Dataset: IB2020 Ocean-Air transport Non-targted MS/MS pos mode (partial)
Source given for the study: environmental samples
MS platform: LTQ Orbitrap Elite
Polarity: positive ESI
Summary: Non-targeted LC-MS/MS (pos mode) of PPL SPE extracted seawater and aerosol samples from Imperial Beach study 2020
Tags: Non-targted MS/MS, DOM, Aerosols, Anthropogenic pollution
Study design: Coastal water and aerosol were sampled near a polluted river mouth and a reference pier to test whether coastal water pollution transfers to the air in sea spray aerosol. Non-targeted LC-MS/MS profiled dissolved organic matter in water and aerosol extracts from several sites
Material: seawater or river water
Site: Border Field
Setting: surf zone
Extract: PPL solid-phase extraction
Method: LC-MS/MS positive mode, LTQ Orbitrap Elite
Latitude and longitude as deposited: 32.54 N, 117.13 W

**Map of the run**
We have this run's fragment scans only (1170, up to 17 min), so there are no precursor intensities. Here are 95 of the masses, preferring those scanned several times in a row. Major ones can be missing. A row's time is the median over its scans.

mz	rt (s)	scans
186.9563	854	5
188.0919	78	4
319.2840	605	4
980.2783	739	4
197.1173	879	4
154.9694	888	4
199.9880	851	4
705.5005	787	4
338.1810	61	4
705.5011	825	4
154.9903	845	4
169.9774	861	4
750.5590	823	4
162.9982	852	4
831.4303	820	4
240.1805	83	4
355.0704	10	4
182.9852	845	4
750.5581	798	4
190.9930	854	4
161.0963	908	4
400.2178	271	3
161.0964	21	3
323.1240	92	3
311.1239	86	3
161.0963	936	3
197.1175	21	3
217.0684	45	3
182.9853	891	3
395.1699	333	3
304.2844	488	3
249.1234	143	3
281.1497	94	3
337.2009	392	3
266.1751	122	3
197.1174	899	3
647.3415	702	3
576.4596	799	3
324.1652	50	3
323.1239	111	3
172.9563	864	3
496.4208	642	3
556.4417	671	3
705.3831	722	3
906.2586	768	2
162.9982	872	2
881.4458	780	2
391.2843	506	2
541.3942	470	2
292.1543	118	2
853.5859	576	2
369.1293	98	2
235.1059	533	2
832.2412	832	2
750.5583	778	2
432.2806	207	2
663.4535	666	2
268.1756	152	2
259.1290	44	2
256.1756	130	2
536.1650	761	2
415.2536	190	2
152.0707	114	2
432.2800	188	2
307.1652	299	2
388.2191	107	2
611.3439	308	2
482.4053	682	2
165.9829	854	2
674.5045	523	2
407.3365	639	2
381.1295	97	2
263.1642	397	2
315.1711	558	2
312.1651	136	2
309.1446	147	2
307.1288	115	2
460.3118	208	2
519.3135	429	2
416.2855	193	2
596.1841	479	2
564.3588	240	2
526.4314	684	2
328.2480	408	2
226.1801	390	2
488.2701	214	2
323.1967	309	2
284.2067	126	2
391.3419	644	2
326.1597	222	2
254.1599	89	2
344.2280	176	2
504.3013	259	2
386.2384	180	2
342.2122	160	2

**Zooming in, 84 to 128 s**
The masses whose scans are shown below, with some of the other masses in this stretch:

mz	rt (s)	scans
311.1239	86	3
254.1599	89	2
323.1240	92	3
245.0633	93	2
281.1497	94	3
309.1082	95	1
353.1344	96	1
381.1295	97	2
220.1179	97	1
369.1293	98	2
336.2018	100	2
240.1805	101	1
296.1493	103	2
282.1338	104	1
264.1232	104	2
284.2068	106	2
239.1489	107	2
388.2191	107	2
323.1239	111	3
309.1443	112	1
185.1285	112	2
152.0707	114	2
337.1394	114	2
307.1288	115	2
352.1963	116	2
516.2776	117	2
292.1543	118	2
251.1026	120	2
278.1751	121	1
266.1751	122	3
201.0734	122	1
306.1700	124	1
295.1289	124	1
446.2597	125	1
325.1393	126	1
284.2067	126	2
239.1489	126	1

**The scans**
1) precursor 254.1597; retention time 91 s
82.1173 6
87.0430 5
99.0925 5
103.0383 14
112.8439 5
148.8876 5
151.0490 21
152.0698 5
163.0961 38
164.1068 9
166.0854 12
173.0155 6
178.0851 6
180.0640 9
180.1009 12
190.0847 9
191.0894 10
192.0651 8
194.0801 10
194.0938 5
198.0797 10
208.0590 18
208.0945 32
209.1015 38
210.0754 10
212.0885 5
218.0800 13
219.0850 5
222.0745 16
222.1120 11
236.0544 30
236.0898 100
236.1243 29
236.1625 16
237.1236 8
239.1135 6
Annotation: The ion is C10H24NO6+. A better scan would help confirm this.

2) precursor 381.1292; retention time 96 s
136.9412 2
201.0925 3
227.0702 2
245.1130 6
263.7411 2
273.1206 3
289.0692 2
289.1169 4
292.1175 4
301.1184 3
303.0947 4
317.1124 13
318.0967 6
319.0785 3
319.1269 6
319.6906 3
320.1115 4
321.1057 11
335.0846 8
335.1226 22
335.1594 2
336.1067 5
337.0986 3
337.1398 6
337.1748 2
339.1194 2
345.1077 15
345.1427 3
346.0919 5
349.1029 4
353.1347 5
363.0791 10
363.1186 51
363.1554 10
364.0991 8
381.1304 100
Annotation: Likely metal adduct ion.

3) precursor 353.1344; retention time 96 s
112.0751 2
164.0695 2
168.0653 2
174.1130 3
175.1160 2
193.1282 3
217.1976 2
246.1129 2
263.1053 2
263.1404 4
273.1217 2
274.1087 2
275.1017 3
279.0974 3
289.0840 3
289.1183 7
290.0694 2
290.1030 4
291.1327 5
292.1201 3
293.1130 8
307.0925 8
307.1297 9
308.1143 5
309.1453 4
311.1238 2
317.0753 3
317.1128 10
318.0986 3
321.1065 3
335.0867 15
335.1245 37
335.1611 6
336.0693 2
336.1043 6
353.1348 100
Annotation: Best ion formula, uncertain: C16H21N2O7+. A better scan would help confirm this.

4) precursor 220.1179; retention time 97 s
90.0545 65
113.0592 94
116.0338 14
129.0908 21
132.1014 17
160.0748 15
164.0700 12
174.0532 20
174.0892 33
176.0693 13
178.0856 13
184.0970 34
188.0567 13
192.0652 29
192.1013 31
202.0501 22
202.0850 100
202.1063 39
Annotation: The ion is C9H18NO5+.

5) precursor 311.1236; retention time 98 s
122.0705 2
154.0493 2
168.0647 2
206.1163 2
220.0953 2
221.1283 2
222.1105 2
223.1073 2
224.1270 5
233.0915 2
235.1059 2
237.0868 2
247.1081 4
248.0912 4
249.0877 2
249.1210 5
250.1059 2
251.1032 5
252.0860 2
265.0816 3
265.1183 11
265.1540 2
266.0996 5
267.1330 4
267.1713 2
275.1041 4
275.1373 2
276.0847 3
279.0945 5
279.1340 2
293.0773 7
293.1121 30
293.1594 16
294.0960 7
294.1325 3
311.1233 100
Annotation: Tentatively NC(=O)CCC(NC(Cc1ccc(O)cc1)C(=O)O)C(=O)O or a related isomer (C14H18N2O6, [M+H]+).
Peaks: 154.0493 C7H8NO3+ | 168.0647 C8H10NO3+ | 206.1163 C12H16NO2+ | 220.0953 C12H14NO3+ (C2H5NO3 lost) | 221.1283 C12H17N2O2+ (C2H2O4 lost) | 223.1073 C11H15N2O3+ (C3H4O3 lost) | 224.1270 C12H18NO3+ (C2HNO3 lost) | 233.0915 C12H13N2O3+ (C2H6O3 lost) | 237.0868 C11H13N2O4+ (C3H6O2 lost) | 248.0912 C13H14NO4+ (CH5NO2 lost) | 250.1059 C13H16NO4+ (CH3NO2 lost) | 252.0860 C12H14NO5+ (C2H5NO lost) | 265.0816 C12H13N2O5+ (C2H6O lost) | 265.1183 C13H17N2O4+ (CH2O2 lost) | 267.1330 C13H19N2O4+ (CO2 lost) | 276.0847 C14H14NO5+ (H2O + NH3 lost) | 293.1121 C14H17N2O5+ (H2O lost) | 294.0960 C14H16NO6+ (NH3 lost) | 311.1233 C14H19N2O6+ precursor
Structure candidates for C14H18N2O6 [M+H]+, most likely first: NC(=O)CCC(NC(Cc1ccc(O)cc1)C(=O)O)C(=O)O: 0.36 | Glutamyltyrosine, NC(CCC(=O)NC(Cc1ccc(O)cc1)C(=O)O)C(=O)O: 0.03 | none of these: 0.61

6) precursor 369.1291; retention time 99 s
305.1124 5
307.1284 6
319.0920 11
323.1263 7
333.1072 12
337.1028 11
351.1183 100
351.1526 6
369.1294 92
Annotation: Ion C16H21N2O8+, likely [M+H]+ of C16H20N2O8; structure open.
Peaks: 305.1124 C15H17N2O5+ (CH2O2 + H2O lost) | 307.1284 C15H19N2O5+ (CH2O3 lost) | 319.0920 C15H15N2O6+ | 333.1072 C16H17N2O6+ (2 H2O lost) | 337.1028 C15H17N2O7+ (CH4O lost) | 351.1183 C16H19N2O7+ (H2O lost) | 369.1294 C16H21N2O8+ precursor

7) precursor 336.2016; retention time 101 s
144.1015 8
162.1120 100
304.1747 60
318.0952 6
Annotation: Losses from the precursor: CH4O to 304.1747. Formula candidates: C15H30NO7+, score 0.70. If C15H30NO7+: assigned ions: 304.1747 C14H26NO6+, 162.1120 C7H16NO3+.

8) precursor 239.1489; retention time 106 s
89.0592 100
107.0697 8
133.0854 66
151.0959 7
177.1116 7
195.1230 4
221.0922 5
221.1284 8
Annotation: Likely pentaethylene glycol, OCCOCCOCCOCCOCCO (C10H22O6, [M+H]+).
Peaks: 89.0592 C4H9O2+ | 107.0697 C4H11O3+ | 133.0854 C6H13O3+ | 151.0959 C6H15O4+ (C4H8O2 lost) | 177.1116 C8H17O4+ (C2H6O2 lost) | 195.1230 C8H19O5+ (C2H4O lost)
Structure candidates for C10H22O6 [M+H]+, most likely first: pentaethylene glycol, OCCOCCOCCOCCOCCO: 0.83 | none of these: 0.17

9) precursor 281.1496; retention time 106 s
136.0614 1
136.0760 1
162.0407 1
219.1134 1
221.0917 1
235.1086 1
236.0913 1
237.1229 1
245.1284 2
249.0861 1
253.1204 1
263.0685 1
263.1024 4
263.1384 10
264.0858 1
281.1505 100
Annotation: Losses from the precursor: H2O to 263.1384, 2 H2O to 245.1284. Low-mass fragments fit 136.0614 C5H6N5+.

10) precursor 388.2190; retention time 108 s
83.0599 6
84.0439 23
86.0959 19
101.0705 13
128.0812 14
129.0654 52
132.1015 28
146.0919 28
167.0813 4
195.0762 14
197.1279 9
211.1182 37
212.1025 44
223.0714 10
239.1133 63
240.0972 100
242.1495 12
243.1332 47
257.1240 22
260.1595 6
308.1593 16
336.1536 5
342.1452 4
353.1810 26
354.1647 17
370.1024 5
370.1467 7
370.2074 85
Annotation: Ion C16H30N5O6+, likely [M+H]+ of C16H29N5O6; structure open.
Peaks: 83.0599 C4H7N2+ | 84.0439 C4H6NO+ | 86.0959 C5H12N+ | 101.0705 C4H9N2O+ | 128.0812 C5H10N3O+ | 129.0654 C5H9N2O2+ | 132.1015 C6H14NO2+ | 146.0919 C5H12N3O2+ | 167.0813 C8H11N2O2+ | 195.0762 C9H11N2O3+ | 197.1279 C10H17N2O2+ | 211.1182 C9H15N4O2+ | 212.1025 C9H14N3O3+ | 239.1133 C10H15N4O3+ | 240.0972 C10H14N3O4+ | 242.1495 C11H20N3O3+ | 243.1332 C11H19N2O4+ | 257.1240 C10H17N4O4+ | 260.1595 C11H22N3O4+ | 308.1593 C15H22N3O4+ | 353.1810 C16H25N4O5+ (H2O + NH3 lost) | 370.2074 C16H28N5O5+ (H2O lost)
Structure candidates for C16H29N5O6 [M+H]+, most likely first: Gln-Gln-Leu, CC(C)CC(NC(=O)C(CCC(N)=O)NC(=O)C(N)CCC(N)=O)C(=O)O: 0.28 | Gln-Gln-Ile, CCC(C)C(NC(=O)C(CCC(N)=O)NC(=O)C(N)CCC(N)=O)C(=O)O: 0.15 | none of these: 0.57

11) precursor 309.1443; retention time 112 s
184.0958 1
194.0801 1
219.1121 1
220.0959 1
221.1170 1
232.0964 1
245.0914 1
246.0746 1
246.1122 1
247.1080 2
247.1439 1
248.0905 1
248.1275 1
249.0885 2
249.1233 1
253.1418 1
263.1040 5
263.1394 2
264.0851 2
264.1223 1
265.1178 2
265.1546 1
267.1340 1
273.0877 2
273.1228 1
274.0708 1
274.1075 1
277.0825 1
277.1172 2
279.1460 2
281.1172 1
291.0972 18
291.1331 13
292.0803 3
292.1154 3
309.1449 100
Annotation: The ion is C15H21N2O5+.

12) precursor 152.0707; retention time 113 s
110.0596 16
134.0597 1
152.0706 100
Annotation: Likely Acetaminophen, CC(=O)Nc1ccc(O)cc1 (C8H9NO2, [M+H]+).
Peaks: 110.0596 C6H8NO+ (C2H2O lost) | 134.0597 C8H8NO+ (H2O lost) | 152.0706 C8H10NO2+ precursor
Structure candidates for C8H9NO2 [M+H]+, most likely first: Acetaminophen, CC(=O)Nc1ccc(O)cc1: 0.89 | none of these: 0.11

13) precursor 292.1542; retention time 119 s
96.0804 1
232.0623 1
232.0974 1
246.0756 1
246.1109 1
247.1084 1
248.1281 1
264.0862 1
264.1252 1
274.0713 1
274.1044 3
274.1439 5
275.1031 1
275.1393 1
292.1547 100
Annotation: Best ion formula, uncertain: C16H22NO4+.

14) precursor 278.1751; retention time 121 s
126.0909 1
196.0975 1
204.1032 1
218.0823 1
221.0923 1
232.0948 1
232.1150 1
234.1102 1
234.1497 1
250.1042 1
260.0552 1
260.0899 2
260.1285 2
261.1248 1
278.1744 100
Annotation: Best ion formula, uncertain: C16H24NO3+. The call may need more than this one scan.

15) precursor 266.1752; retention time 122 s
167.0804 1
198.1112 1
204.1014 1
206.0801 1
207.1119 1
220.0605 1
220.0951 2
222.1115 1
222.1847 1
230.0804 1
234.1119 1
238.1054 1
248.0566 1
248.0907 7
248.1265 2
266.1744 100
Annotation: Best ion formula, uncertain: C15H24NO3+. A better scan would help confirm this.

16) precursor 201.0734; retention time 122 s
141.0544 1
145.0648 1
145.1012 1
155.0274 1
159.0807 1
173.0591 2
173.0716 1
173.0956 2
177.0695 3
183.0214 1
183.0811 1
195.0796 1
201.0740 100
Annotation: No confident match or formula.

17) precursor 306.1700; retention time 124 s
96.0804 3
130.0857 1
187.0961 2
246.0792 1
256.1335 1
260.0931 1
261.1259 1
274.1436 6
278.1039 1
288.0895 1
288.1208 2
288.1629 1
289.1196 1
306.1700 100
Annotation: Best ion formula, uncertain: C17H24NO4+. A better scan would help confirm this.
Peaks: 96.0804 C6H10N+ | 130.0857 C6H12NO2+ | 187.0961 C9H15O4+ | 274.1436 C16H20NO3+ (CH4O lost) | 306.1700 C17H24NO4+ precursor

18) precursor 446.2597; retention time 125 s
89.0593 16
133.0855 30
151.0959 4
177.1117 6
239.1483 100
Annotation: Formula candidates: C18H40NO11+, score 0.66. The first would be C18H36O11 as [M+NH4]+. If C18H40NO11+: assigned product ions: 239.1483 C10H23O6+, 177.1117 C8H17O4+, 151.0959 C6H15O4+, 133.0855 C6H13O3+, 89.0593 C4H9O2+.

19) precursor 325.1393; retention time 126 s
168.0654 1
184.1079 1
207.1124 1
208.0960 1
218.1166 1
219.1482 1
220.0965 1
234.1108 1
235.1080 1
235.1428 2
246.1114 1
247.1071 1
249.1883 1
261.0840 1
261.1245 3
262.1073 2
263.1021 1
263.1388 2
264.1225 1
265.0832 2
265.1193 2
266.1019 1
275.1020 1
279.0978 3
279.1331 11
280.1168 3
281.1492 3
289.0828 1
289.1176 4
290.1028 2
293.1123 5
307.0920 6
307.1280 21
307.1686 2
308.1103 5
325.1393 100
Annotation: Ion C15H21N2O6+, likely [M+H]+ of C15H20N2O6; structure open.
Peaks: 168.0654 C8H10NO3+ | 207.1124 C11H15N2O2+ | 208.0960 C11H14NO3+ | 218.1166 C13H16NO2+ | 219.1482 C13H19N2O+ | 220.0965 C12H14NO3+ | 234.1108 C13H16NO3+ (C2H5NO3 lost) | 235.1428 C13H19N2O2+ (C2H2O4 lost) | 246.1114 C14H16NO3+ (CH5NO3 lost) | 247.1071 C13H15N2O3+ (C2H6O3 lost) | 262.1073 C14H16NO4+ (CH5NO2 lost) | 263.1021 C13H15N2O4+ (C2H6O2 lost) | 263.1388 C14H19N2O3+ (CH2O3 lost) | 264.1225 C14H18NO4+ (CH3NO2 lost) | 266.1019 C13H16NO5+ (C2H5NO lost) | 275.1020 C14H15N2O4+ | 279.1331 C14H19N2O4+ (CH2O2 lost) | 280.1168 C14H18NO5+ (CH3NO lost) | 281.1492 C14H21N2O4+ (CO2 lost) | 289.1176 C15H17N2O4+ (2 H2O lost) | 293.1123 C14H17N2O5+ (CH4O lost) | 307.1280 C15H19N2O5+ (H2O lost) | 325.1393 C15H21N2O6+ precursor

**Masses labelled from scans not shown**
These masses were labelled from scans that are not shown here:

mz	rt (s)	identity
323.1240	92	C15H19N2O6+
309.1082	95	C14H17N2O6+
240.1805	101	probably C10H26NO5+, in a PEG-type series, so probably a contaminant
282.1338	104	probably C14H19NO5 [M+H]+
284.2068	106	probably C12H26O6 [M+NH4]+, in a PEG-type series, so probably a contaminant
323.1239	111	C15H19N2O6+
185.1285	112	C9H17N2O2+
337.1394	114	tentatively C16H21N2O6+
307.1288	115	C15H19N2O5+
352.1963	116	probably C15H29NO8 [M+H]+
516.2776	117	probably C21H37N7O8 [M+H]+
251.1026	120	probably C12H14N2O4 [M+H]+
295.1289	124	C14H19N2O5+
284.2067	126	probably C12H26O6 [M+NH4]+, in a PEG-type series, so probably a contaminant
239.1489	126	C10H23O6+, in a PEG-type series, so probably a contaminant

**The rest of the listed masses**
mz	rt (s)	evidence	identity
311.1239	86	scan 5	tentatively NC(=O)CCC(NC(Cc1ccc(O)cc1)C(=O)O)C(=O)O or an isomer, C14H18N2O6 [M+H]+
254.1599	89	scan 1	probably C10H24NO6+
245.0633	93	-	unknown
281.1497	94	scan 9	unknown
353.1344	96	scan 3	tentatively C16H21N2O7+
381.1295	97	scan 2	probably a metal adduct ion
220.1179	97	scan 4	probably C9H18NO5+
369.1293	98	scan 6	probably C16H20N2O8 [M+H]+
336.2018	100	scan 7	unknown
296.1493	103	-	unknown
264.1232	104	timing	probably [M+H-H2O]+ of the molecule that gives 282.1338 (C14H19NO5)
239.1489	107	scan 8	likely pentaethylene glycol, C10H22O6 [M+H]+, usually a lab contaminant
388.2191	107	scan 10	probably C16H29N5O6 [M+H]+
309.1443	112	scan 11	probably C15H21N2O5+
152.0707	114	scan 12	likely Acetaminophen, C8H9NO2 [M+H]+
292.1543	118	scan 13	tentatively C16H22NO4+
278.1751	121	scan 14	tentatively C16H24NO3+
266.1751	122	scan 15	tentatively C15H24NO3+
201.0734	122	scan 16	unknown
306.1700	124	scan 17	tentatively C17H24NO4+
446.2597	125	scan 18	unknown
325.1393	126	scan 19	probably C15H20N2O6 [M+H]+

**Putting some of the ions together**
- At 104 s, 2 masses probably come from one molecule, C14H19NO5: 282.1338 [M+H]+ and 264.1232 [M+H-H2O]+.